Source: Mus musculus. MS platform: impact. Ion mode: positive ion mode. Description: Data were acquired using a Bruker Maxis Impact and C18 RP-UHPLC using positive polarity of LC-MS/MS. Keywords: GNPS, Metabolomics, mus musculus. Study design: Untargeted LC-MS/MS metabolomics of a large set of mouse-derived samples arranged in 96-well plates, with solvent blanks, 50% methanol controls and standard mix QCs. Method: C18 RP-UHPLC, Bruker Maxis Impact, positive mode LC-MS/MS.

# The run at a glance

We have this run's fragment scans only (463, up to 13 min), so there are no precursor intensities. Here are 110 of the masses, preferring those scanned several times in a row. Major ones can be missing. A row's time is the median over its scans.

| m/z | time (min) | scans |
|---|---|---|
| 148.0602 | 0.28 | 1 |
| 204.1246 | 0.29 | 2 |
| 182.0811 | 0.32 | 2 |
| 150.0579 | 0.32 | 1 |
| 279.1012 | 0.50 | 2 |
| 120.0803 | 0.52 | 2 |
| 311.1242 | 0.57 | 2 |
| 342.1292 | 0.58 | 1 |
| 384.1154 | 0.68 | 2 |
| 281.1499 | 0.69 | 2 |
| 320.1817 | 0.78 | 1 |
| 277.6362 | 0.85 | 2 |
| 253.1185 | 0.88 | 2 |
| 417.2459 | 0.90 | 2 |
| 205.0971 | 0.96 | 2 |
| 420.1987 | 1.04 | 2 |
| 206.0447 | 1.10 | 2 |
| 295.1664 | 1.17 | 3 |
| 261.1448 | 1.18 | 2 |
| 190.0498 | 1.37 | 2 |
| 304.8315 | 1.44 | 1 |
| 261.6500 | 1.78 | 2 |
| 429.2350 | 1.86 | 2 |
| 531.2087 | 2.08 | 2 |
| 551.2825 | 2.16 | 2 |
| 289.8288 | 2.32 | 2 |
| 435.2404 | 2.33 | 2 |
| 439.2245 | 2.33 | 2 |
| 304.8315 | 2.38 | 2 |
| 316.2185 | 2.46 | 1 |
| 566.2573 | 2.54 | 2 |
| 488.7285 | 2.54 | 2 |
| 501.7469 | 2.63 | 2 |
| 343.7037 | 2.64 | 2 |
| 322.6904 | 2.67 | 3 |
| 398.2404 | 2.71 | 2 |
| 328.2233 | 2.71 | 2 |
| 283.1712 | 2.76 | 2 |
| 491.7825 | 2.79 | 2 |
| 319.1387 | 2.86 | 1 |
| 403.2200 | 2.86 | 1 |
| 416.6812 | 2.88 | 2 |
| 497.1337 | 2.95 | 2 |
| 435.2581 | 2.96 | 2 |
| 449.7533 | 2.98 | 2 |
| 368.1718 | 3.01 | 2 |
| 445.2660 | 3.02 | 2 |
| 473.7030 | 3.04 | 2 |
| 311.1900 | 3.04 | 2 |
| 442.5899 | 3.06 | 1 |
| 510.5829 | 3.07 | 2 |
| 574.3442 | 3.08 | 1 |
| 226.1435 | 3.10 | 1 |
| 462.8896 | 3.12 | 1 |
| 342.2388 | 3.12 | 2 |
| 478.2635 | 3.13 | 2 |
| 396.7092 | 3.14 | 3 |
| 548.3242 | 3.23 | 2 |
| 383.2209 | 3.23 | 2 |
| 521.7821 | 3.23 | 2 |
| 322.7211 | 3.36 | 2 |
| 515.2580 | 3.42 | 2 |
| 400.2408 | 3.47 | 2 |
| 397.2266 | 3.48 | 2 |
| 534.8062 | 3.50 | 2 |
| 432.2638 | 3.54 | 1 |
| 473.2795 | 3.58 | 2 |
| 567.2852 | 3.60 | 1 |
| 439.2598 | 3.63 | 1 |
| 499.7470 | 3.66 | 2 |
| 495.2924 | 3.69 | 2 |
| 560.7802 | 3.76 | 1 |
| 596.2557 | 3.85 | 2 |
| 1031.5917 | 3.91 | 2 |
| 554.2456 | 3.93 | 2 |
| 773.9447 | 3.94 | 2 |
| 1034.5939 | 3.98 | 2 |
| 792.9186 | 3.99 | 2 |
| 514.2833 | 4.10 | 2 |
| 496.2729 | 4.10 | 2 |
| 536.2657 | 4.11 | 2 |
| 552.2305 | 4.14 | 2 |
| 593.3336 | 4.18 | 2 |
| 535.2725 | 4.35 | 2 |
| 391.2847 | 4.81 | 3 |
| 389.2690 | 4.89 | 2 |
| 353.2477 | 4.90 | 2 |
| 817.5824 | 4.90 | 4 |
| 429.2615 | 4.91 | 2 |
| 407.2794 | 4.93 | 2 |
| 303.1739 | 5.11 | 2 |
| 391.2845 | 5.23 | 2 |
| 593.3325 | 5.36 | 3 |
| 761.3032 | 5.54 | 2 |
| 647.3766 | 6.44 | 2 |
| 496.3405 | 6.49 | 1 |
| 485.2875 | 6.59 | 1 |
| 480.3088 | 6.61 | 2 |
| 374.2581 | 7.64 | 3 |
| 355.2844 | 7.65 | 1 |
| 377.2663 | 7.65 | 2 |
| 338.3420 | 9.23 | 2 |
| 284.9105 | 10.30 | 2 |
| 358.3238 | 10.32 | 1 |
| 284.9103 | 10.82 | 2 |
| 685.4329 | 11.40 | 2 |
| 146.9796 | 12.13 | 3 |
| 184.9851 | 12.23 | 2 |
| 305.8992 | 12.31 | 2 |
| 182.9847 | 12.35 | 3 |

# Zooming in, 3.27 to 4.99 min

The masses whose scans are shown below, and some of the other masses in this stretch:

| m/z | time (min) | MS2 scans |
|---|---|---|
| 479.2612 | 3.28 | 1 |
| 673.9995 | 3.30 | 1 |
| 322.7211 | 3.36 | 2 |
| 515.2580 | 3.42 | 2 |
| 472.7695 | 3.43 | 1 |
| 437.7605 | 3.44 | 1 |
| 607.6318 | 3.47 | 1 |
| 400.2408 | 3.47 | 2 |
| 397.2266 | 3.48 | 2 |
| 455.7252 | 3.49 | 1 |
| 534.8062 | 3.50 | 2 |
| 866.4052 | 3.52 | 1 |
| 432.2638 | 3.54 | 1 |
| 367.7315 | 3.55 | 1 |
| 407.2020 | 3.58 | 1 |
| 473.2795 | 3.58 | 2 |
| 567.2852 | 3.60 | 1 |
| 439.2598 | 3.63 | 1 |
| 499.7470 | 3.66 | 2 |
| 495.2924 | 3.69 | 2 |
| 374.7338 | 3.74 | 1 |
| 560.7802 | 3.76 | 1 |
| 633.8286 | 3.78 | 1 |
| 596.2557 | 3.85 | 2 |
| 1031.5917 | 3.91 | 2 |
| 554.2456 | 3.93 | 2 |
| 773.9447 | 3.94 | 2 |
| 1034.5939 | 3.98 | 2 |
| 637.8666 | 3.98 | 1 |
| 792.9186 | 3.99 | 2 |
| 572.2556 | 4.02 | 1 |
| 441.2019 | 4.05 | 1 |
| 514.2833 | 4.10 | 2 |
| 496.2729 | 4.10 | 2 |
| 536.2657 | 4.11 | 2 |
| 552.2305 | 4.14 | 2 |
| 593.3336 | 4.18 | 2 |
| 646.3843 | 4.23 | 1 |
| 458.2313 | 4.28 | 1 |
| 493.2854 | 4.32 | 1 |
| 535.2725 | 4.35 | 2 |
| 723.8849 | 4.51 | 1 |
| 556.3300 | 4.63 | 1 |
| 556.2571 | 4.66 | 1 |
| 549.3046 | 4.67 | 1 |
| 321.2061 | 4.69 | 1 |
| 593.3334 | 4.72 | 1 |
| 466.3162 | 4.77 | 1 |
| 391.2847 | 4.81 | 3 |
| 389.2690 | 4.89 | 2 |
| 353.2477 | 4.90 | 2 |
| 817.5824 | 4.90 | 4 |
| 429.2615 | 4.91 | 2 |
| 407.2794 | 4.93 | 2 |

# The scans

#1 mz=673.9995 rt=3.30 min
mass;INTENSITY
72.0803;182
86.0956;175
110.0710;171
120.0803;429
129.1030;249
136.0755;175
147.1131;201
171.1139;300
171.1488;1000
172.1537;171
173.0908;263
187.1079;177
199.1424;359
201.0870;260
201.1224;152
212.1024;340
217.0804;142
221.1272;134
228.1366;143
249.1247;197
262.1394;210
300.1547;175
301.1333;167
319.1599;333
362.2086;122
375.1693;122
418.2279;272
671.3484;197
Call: By mass alone: 173.0908 C7H13N2O3+, 171.1488 C9H19N2O+, 136.0755 C8H10NO+, 110.0710 C5H8N3+, 86.0956 C5H12N+, 72.0803 C4H10N+. Often a marker: 136.0755 (tyrosine immonium), 110.0710 (histidine immonium), 86.0956 (leucine or isoleucine immonium); isomers are possible.

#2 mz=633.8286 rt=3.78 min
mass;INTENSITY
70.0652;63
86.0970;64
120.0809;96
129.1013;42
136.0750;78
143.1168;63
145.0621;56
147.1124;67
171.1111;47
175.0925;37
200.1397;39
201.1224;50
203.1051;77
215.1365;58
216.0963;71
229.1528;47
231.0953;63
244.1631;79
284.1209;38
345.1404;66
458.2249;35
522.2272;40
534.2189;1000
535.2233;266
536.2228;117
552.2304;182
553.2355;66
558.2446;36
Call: By mass alone: 147.1124 C6H15N2O2+, 70.0652 C4H8N+.

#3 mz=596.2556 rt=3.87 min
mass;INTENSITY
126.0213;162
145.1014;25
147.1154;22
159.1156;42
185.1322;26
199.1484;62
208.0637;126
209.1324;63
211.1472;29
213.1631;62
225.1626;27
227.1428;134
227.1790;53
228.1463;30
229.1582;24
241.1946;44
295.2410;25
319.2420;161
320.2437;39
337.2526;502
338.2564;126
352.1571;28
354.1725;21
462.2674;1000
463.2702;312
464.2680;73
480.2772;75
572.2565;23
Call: [M+H]+ of C26H45NO10S2; a weak lead is 3-Sulfocholyltaurine, CC(CCC(=O)NCCS(=O)(=O)O)C1CCC2C3C(O)CC4CC(OS(=O)(=O)O)CCC4(C)C3CC(O)C12C or something close to it.
Ranked candidates for C26H45NO10S2 [M+H]+:
- 3-Sulfocholyltaurine, CC(CCC(=O)NCCS(=O)(=O)O)C1CCC2C3C(O)CC4CC(OS(=O)(=O)O)CCC4(C)C3CC(O)C12C (40%)
- CC(CCC(=O)NCCS(=O)(=O)O)C1CCC2C3C(OS(=O)(=O)O)CC4CC(O)CCC4(C)C3CC(O)C12C (13%)
- CC(CCC(=O)NCCS(=O)(=O)O)C1CCC2C3C(OS(=O)(=O)O)C(O)C4CC(O)CCC4(C)C3CCC12C (6%)
- none of these (41%)
Peaks:
- m/z 126.0213 C2H8NO3S+
- m/z 159.1156 C12H15+
- m/z 199.1484 C15H19+
- m/z 208.0637 C7H14NO4S+
- m/z 209.1324 C16H17+
- m/z 213.1631 C16H21+
- m/z 227.1428 C16H19O+
- m/z 227.1790 C17H23+
- m/z 241.1946 C18H25+
- m/z 319.2420 C24H31+
- m/z 337.2526 C24H33O+
- m/z 464.2680 C22H42NO7S+
- m/z 480.2772 C22H42NO10+

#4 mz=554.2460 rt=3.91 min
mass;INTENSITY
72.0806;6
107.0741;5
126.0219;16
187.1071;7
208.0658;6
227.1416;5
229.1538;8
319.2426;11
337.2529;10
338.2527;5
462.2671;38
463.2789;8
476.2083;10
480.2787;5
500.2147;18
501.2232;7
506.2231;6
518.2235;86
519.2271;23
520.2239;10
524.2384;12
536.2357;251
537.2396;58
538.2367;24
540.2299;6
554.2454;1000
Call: Formula candidates: C30H34F2N3O5+, score 0.17. Neutral losses: 2 H2O to 518.2235.

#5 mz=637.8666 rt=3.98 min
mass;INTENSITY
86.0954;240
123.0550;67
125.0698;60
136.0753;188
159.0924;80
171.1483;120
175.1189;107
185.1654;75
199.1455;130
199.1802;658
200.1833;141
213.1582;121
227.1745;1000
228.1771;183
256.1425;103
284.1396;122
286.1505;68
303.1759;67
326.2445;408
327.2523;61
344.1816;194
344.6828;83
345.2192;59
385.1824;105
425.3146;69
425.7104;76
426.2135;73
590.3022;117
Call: By mass alone: 136.0753 C8H10NO+, 123.0550 C6H7N2O+. Often a marker: 136.0753 (tyrosine immonium); isomers are possible.

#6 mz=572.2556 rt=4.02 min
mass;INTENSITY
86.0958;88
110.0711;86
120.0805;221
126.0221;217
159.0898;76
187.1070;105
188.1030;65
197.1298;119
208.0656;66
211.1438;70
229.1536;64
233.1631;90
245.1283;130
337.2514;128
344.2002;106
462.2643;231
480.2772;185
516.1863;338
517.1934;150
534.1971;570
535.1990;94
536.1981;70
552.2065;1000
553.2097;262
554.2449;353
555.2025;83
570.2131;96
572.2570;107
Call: Neutral losses: H2O to 554.2449. By mass alone: 110.0711 C5H8N3+, 86.0958 C5H12N+.

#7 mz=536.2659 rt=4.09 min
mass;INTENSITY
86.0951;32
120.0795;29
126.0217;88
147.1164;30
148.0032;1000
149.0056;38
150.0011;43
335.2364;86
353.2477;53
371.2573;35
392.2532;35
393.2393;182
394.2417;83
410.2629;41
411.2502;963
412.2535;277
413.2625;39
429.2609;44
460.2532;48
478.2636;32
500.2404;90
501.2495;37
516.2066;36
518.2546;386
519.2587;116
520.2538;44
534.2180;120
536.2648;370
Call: [M+Na]+ of C26H43NO7S; a weak lead is CC(CCC(=O)NCCS(=O)(=O)O)C1CCC2C3C(O)CC4CC(O)CCC4(C)C3CC(=O)C12C or something close to it. Likely class: Steroids and steroid derivatives.
Peaks:
- m/z 126.0217 C2H8NO3S+
- m/z 411.2502 C24H36NaO4+
- m/z 518.2546 C26H41NNaO6S+
- m/z 536.2648 precursor

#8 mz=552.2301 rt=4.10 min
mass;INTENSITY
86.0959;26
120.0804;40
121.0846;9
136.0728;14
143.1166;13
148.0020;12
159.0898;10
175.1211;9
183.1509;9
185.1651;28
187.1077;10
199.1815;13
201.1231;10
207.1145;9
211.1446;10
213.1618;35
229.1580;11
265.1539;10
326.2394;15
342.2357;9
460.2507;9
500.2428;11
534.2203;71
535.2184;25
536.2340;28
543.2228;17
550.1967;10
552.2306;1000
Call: Tentative composition C24H34N5O10+. The call may need more than this one scan.
Ranked candidates for C24H33N5O10 [M+H]+:
- CC(NC(=O)C(N)CC(=O)O)C(=O)NC(Cc1ccc(O)cc1)C(=O)N1CCCC1C(=O)NC(CO)C(=O)O (34%)
- none of these (66%)
Peaks:
- m/z 86.0959 C5H12N+
- m/z 143.1166 C7H15N2O+
- m/z 185.1651 C10H21N2O+
- m/z 187.1077 C8H15N2O3+
- m/z 201.1231 C9H17N2O3+
- m/z 229.1580 C16H21O+
- m/z 265.1539 C14H21N2O3+
- m/z 534.2203 C24H32N5O9+
- m/z 552.2306 precursor

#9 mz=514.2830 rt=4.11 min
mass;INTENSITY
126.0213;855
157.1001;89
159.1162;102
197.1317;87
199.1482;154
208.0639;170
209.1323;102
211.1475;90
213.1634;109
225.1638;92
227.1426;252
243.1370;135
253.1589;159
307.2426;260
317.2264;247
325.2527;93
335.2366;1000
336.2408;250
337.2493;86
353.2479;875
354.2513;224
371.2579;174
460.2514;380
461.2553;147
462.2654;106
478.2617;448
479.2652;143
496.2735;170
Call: Appears at about the same time as scan 7, and the two masses fit one molecule, C26H43NO7S, as [M+Na]+ there and [M+H]+ here. Without that clue: [M+H]+ of C26H43NO7S; best candidate, uncertain: 7-oxo-taurodeoxycholate, CC(CCC(=O)NCCS(=O)(=O)O)C1CCC2C3C(=O)CC4CC(O)CCC4(C)C3CC(O)C12C. Likely class: Steroids and steroid derivatives.
Ranked candidates for C26H43NO7S [M+H]+:
- 7-oxo-taurodeoxycholate, CC(CCC(=O)NCCS(=O)(=O)O)C1CCC2C3C(=O)CC4CC(O)CCC4(C)C3CC(O)C12C (70%)
- none of these (30%)
Peaks:
- m/z 126.0213 C2H8NO3S+
- m/z 157.1001 C12H13+
- m/z 159.1162 C12H15+
- m/z 197.1317 C15H17+
- m/z 199.1482 C15H19+
- m/z 208.0639 C7H14NO4S+
- m/z 209.1323 C16H17+
- m/z 211.1475 C16H19+
- m/z 213.1634 C16H21+
- m/z 225.1638 C17H21+
- m/z 227.1426 C16H19O+
- m/z 243.1370 C16H19O2+
- m/z 253.1589 C18H21O+
- m/z 317.2264 C24H29+
- m/z 325.2527 C23H33O+
- m/z 335.2366 C24H31O+
- m/z 353.2479 C24H33O2+
- m/z 371.2579 C24H35O3+
- m/z 460.2514 C26H38NO4S+
- m/z 478.2617 C26H40NO5S+
- m/z 496.2735 C26H42NO6S+

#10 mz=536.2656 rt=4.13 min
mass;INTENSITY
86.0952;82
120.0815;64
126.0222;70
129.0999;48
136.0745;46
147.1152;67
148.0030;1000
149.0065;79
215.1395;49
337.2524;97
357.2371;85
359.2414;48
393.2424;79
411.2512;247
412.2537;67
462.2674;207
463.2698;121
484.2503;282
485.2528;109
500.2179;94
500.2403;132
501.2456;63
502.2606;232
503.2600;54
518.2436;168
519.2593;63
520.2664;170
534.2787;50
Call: Level 3: related to the [M+Na]+ ion of Taurocholic acid, CC(CCC(=O)NCCS(=O)(=O)O)C1CCC2C3C(O)CC4CC(O)CCC4(C)C3CC(O)C12C, with -H2 (-2.0157 Da). Likely C26H43NO7S, observed as [M+Na]+. The scaffold is a hypothesis.
Peaks:
- m/z 126.0222 C2H8NO3S+
- m/z 393.2424 C21H38NaO3S+
- m/z 462.2674 C26H40NO4S+

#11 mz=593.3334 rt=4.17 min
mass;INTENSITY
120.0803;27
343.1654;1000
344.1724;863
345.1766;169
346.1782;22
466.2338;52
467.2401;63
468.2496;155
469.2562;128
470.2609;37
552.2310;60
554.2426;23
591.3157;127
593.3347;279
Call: Likely formula C33H44N4O6 ([M+H]+, ion C33H45N4O6+).
Ranked candidates for C33H44N4O6 [M+H]+:
- CCC1=C(C)C(=O)NC1CC1=NC(=Cc2[nH]c(CC3NC(=O)C(CC)C3C)c(C)c2CCC(=O)O)C(CCC(=O)O)=C1C (in silico) (12%)
- CCC=C(C)C(Cc1[nH]c(C=C2N=C(CC3NC(=O)C(C)=C3CC)C(C)=C2CCC(=O)O)c(CCC(=O)O)c1C)NC=O (4%)
- none of these (84%)
Peaks:
- m/z 343.1654 C19H23N2O4+
- m/z 344.1724 C19H24N2O4+•
- m/z 469.2562 C28H37O6+
- m/z 593.3347 precursor

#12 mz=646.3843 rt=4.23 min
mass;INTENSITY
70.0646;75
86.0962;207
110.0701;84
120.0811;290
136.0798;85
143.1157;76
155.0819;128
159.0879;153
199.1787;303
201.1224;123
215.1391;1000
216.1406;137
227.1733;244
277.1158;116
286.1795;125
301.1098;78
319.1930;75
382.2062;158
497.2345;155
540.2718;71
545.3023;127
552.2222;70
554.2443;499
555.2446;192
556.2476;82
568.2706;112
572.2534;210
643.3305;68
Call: By mass alone: 86.0962 C5H12N+, 70.0646 C4H8N+. Often a marker: 86.0962 (leucine or isoleucine immonium); isomers are possible.

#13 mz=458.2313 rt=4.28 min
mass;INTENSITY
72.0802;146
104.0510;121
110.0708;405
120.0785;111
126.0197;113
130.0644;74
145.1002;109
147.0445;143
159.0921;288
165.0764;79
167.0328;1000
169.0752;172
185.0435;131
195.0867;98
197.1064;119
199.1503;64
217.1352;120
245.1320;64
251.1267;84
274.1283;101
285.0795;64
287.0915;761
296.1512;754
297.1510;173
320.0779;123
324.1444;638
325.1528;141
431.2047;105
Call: By mass alone: 145.1002 C11H13+, 130.0644 C9H8N+, 110.0708 C5H8N3+, 72.0802 C4H10N+. Often a marker: 110.0708 (histidine immonium); isomers are possible.

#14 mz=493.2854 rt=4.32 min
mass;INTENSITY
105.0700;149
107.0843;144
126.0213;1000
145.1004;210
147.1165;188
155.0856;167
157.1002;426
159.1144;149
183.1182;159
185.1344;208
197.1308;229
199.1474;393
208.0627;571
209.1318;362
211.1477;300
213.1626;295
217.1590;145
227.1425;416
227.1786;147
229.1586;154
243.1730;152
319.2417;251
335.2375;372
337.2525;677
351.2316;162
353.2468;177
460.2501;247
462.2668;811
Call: Formula candidates: C33H37N2O2+, score 0.27. By mass alone: 157.1002 C12H13+, 155.0856 C12H11+, 147.1165 C11H15+, 145.1004 C11H13+, 105.0700 C8H9+.

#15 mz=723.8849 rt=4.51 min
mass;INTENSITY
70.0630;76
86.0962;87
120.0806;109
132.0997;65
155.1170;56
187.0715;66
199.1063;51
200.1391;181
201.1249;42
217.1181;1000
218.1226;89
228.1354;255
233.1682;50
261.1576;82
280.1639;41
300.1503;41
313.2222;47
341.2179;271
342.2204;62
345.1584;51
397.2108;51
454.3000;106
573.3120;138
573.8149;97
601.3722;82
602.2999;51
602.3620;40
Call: By mass alone: 86.0962 C5H12N+.

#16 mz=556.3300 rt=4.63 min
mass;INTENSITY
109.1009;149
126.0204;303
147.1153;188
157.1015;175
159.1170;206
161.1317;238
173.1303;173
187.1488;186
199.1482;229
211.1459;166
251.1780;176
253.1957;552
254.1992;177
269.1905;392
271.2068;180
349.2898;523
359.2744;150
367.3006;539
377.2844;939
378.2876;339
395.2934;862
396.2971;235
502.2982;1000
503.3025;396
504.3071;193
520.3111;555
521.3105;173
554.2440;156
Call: Likely formula C29H49NO7S ([M+H]+, ion C29H50NO7S+). Likely class: Steroids and steroid derivatives.
Ranked candidates for C29H49NO7S [M+H]+:
- CC(=CCCC(C)C1CCC2C3C(O)C(O)C4CC(O)CCC4(C)C3CCC12C)C(=O)NCCS(=O)(=O)O (in silico) (7%)
- CC(CCCC(C)C1CCC2C3C(=O)CC4CC(O)CCC4(C)C3CC(O)C12C)C(=O)NCCS(=O)(=O)O (in silico) (3%)
- none of these (90%)
Peaks:
- m/z 109.1009 C8H13+
- m/z 157.1015 C12H13+
- m/z 159.1170 C12H15+
- m/z 161.1317 C12H17+
- m/z 199.1482 C15H19+
- m/z 251.1780 C19H23+
- m/z 349.2898 C23H41S+
- m/z 359.2744 C24H39S+
- m/z 367.3006 C23H43OS+
- m/z 395.2934 C27H39O2+
- m/z 502.2982 C29H44NO4S+

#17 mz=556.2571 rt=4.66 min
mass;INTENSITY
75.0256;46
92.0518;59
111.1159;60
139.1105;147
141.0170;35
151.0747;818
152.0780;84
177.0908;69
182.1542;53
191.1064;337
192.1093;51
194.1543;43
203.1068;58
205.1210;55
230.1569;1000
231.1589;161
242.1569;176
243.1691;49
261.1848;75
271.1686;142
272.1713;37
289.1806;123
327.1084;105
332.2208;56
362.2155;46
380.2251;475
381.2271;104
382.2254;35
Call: Likely formula C27H41NO9S ([M+H]+, ion C27H42NO9S+).
Ranked candidates for C27H41NO9S [M+H]+:
- CSCCNC(=O)C(C)CCCC1(C)CCc2cc(OC3OC(C(=O)O)C(O)C(O)C3O)c(C)c(C)c2O1 (in silico) (17%)
- none of these (83%)
Peaks:
- m/z 75.0256 C3H7S+
- m/z 92.0518 C3H10NS+
- m/z 111.1159 C8H15+
- m/z 139.1105 C9H15O+
- m/z 151.0747 C9H11O2+
- m/z 177.0908 C11H13O2+
- m/z 182.1542 C11H20NO+
- m/z 191.1064 C12H15O2+
- m/z 194.1543 C12H20NO+
- m/z 203.1068 C13H15O2+
- m/z 205.1210 C13H17O2+
- m/z 230.1569 C12H24NOS+
- m/z 242.1569 C13H24NOS+
- m/z 261.1848 C17H25O2+
- m/z 271.1686 C18H23O2+
- m/z 289.1806 C21H23N+•
- m/z 327.1084 C12H23O8S+
- m/z 332.2208 C20H30NO3+
- m/z 362.2155 C17H32NO7+
- m/z 380.2251 C21H34NO3S+

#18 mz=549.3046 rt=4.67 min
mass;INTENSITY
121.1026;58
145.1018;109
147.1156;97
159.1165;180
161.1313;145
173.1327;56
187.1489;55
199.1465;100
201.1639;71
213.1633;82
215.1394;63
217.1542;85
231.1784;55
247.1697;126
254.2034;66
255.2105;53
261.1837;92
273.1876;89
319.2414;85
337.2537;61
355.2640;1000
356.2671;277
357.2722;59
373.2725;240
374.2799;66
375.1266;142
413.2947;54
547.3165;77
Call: Tentative composition C30H45O9+.

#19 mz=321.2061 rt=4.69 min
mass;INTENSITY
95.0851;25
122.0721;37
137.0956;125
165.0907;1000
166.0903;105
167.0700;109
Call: [M+H]+ of C19H28O4; best candidate, uncertain: 5'-Carboxy-alpha-chromanol, Cc1c(C)c2c(c(C)c1O)CCC(C)(CCCC(C)C(=O)O)O2.
Ranked candidates for C19H28O4 [M+H]+:
- 5'-Carboxy-alpha-chromanol, Cc1c(C)c2c(c(C)c1O)CCC(C)(CCCC(C)C(=O)O)O2 (62%)
- Cc1c(C)c2c(c(C)c1O)CCC(C)(CCC(=O)OC(C)C)O2 (5%)
- none of these (33%)
Peaks:
- m/z 137.0956 C9H13O+
- m/z 165.0907 C10H13O2+
- m/z 167.0700 C9H11O3+

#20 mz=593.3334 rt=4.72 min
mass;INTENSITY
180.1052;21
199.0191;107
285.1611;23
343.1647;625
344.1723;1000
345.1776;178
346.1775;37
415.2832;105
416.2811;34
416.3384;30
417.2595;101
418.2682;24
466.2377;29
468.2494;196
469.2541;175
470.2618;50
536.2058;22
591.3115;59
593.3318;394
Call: Likely formula C33H44N4O6 ([M+H]+, ion C33H45N4O6+). Likely class: Tetrapyrroles and derivatives.
Ranked candidates for C33H44N4O6 [M+H]+:
- CCC1=C(C)C(Cc2[nH]c(C=C3N=C(CC4NC(=O)C(C)C4CC)C(C)=C3CCC(=O)O)c(CCC(=O)O)c2C)NC1=O (in silico) (16%)
- none of these (84%)
Peaks:
- m/z 343.1647 C19H23N2O4+
- m/z 344.1723 C19H24N2O4+•
- m/z 417.2595 C23H35N3O4+•
- m/z 469.2541 C26H35N3O5+•
- m/z 470.2618 C26H36N3O5+
- m/z 593.3318 precursor

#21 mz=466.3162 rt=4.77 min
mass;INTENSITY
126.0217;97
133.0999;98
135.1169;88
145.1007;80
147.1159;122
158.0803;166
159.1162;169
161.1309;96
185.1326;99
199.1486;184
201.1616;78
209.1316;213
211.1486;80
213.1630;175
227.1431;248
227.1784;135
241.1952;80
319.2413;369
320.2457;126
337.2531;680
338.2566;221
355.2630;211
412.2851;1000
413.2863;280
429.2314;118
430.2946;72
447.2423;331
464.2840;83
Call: Level 3: C26H43NO6 | [M+H]+ | glycocholic acid or isomer | CC(CCC(=O)NCC(=O)O)C1CCC2C3C(O)CC4CC(O)CCC4(C)C3CC(O)C12C Ambiguous: glycohyocholic acid (CC(CCC(=O)NCC(=O)O)C1CCC2C3C(O)C(O)C4CC(O)CCC4(C)C3CCC12C) fits too.
Peaks:
- m/z 133.0999 C10H13+
- m/z 135.1169 C10H15+
- m/z 145.1007 C11H13+
- m/z 147.1159 C11H15+
- m/z 158.0803 C7H12NO3+
- m/z 159.1162 C12H15+
- m/z 185.1326 C14H17+
- m/z 209.1316 C16H17+
- m/z 213.1630 C16H21+
- m/z 227.1431 C16H19O+
- m/z 227.1784 C17H23+
- m/z 241.1952 C18H25+
- m/z 319.2413 C24H31+
- m/z 337.2531 C24H33O+
- m/z 412.2851 C26H38NO3+

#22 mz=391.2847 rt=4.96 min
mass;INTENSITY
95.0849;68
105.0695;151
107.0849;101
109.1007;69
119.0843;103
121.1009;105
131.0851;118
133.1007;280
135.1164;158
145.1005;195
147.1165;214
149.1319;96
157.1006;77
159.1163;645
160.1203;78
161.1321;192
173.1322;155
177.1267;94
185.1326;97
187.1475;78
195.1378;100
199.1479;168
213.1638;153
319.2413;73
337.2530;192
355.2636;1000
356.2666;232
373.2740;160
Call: Ion formula C24H39O4+; adduct and structure open.
Peaks:
- m/z 95.0849 C7H11+
- m/z 105.0695 C8H9+
- m/z 107.0849 C8H11+
- m/z 109.1007 C8H13+
- m/z 119.0843 C9H11+
- m/z 121.1009 C9H13+
- m/z 131.0851 C10H11+
- m/z 133.1007 C10H13+
- m/z 135.1164 C10H15+
- m/z 145.1005 C11H13+
- m/z 147.1165 C11H15+
- m/z 149.1319 C11H17+
- m/z 157.1006 C12H13+
- m/z 159.1163 C12H15+
- m/z 161.1321 C12H17+
- m/z 173.1322 C13H17+
- m/z 177.1267 C12H17O+
- m/z 185.1326 C14H17+
- m/z 187.1475 C14H19+
- m/z 195.1378 C12H19O2+
- m/z 199.1479 C15H19+
- m/z 213.1638 C16H21+
- m/z 319.2413 C24H31+
- m/z 337.2530 C24H33O+
- m/z 355.2636 C24H35O2+
- m/z 373.2740 C24H37O3+

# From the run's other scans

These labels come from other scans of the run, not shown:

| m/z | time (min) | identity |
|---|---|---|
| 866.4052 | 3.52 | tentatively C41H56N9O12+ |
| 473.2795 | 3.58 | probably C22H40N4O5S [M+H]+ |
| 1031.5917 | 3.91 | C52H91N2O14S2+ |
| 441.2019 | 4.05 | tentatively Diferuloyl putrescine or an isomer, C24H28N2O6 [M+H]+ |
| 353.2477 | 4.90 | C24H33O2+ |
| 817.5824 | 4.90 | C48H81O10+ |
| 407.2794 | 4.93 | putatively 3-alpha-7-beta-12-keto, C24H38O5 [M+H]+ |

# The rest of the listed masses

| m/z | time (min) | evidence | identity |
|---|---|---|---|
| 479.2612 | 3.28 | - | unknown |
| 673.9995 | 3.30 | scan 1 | unknown |
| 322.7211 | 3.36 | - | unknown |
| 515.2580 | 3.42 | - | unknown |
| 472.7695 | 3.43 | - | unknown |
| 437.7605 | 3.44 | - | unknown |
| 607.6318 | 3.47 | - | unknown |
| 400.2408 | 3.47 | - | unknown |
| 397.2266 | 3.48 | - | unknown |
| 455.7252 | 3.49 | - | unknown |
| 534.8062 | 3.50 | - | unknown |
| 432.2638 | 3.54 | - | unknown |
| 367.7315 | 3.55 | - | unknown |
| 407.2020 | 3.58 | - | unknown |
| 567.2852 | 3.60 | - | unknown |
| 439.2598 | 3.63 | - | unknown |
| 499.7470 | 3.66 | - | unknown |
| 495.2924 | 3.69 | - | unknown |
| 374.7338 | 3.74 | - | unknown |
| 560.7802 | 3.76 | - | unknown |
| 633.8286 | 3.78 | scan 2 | unknown |
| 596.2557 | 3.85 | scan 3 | tentatively 3-Sulfocholyltaurine or an isomer, C26H45NO10S2 [M+H]+ |
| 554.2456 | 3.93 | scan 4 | unknown |
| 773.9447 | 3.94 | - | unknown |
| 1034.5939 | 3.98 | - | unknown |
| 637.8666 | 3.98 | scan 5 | unknown |
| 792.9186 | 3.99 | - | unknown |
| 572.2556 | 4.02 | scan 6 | unknown |
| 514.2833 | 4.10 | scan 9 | tentatively 7-oxo-taurodeoxycholate, C26H43NO7S [M+H]+ |
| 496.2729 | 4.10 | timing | probably [M+H-H2O]+ of the molecule that gives 514.2833 (tentatively 7-oxo-taurodeoxycholate) |
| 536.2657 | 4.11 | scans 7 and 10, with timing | tentatively CC(CCC(=O)NCCS(=O)(=O)O)C1CCC2C3C(O)CC4CC(O)CCC4(C)C3CC(=O)C12C or an isomer, C26H43NO7S [M+Na]+, though it may just be [M+Na]+ of the molecule that gives 514.2833 (tentatively 7-oxo-taurodeoxycholate) |
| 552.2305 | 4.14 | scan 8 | tentatively C24H34N5O10+ |
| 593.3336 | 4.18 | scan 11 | probably C33H44N4O6 [M+H]+ |
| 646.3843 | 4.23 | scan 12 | unknown |
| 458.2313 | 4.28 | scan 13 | unknown |
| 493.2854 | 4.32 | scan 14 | unknown |
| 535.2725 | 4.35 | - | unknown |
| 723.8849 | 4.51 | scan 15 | unknown |
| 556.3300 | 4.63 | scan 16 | probably C29H49NO7S [M+H]+ |
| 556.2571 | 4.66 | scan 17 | probably C27H41NO9S [M+H]+ |
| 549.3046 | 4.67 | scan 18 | tentatively C30H45O9+ |
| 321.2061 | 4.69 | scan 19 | tentatively 5'-Carboxy-alpha-chromanol, C19H28O4 [M+H]+ |
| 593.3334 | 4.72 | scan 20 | probably C33H44N4O6 [M+H]+ |
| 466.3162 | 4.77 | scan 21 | tentatively glycocholic acid or an isomer, C26H43NO6 [M+H]+ |
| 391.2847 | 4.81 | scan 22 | C24H39O4+ |
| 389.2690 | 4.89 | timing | probably [M+H-H2O]+ of the molecule that gives 407.2794 (putatively 3-alpha-7-beta-12-keto) |
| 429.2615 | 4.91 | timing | probably [M+Na]+ of the molecule that gives 407.2794 (putatively 3-alpha-7-beta-12-keto) |

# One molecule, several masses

- At 4.10 min, 2 masses probably come from one molecule, tentatively 7-oxo-taurodeoxycholate (C26H43NO7S): 514.2833 [M+H]+ and 496.2729 [M+H-H2O]+.
- At 4.93 min, 3 masses probably come from one molecule, putatively 3-alpha-7-beta-12-keto (C24H38O5): 407.2794 [M+H]+, 429.2615 [M+Na]+ and 389.2690 [M+H-H2O]+.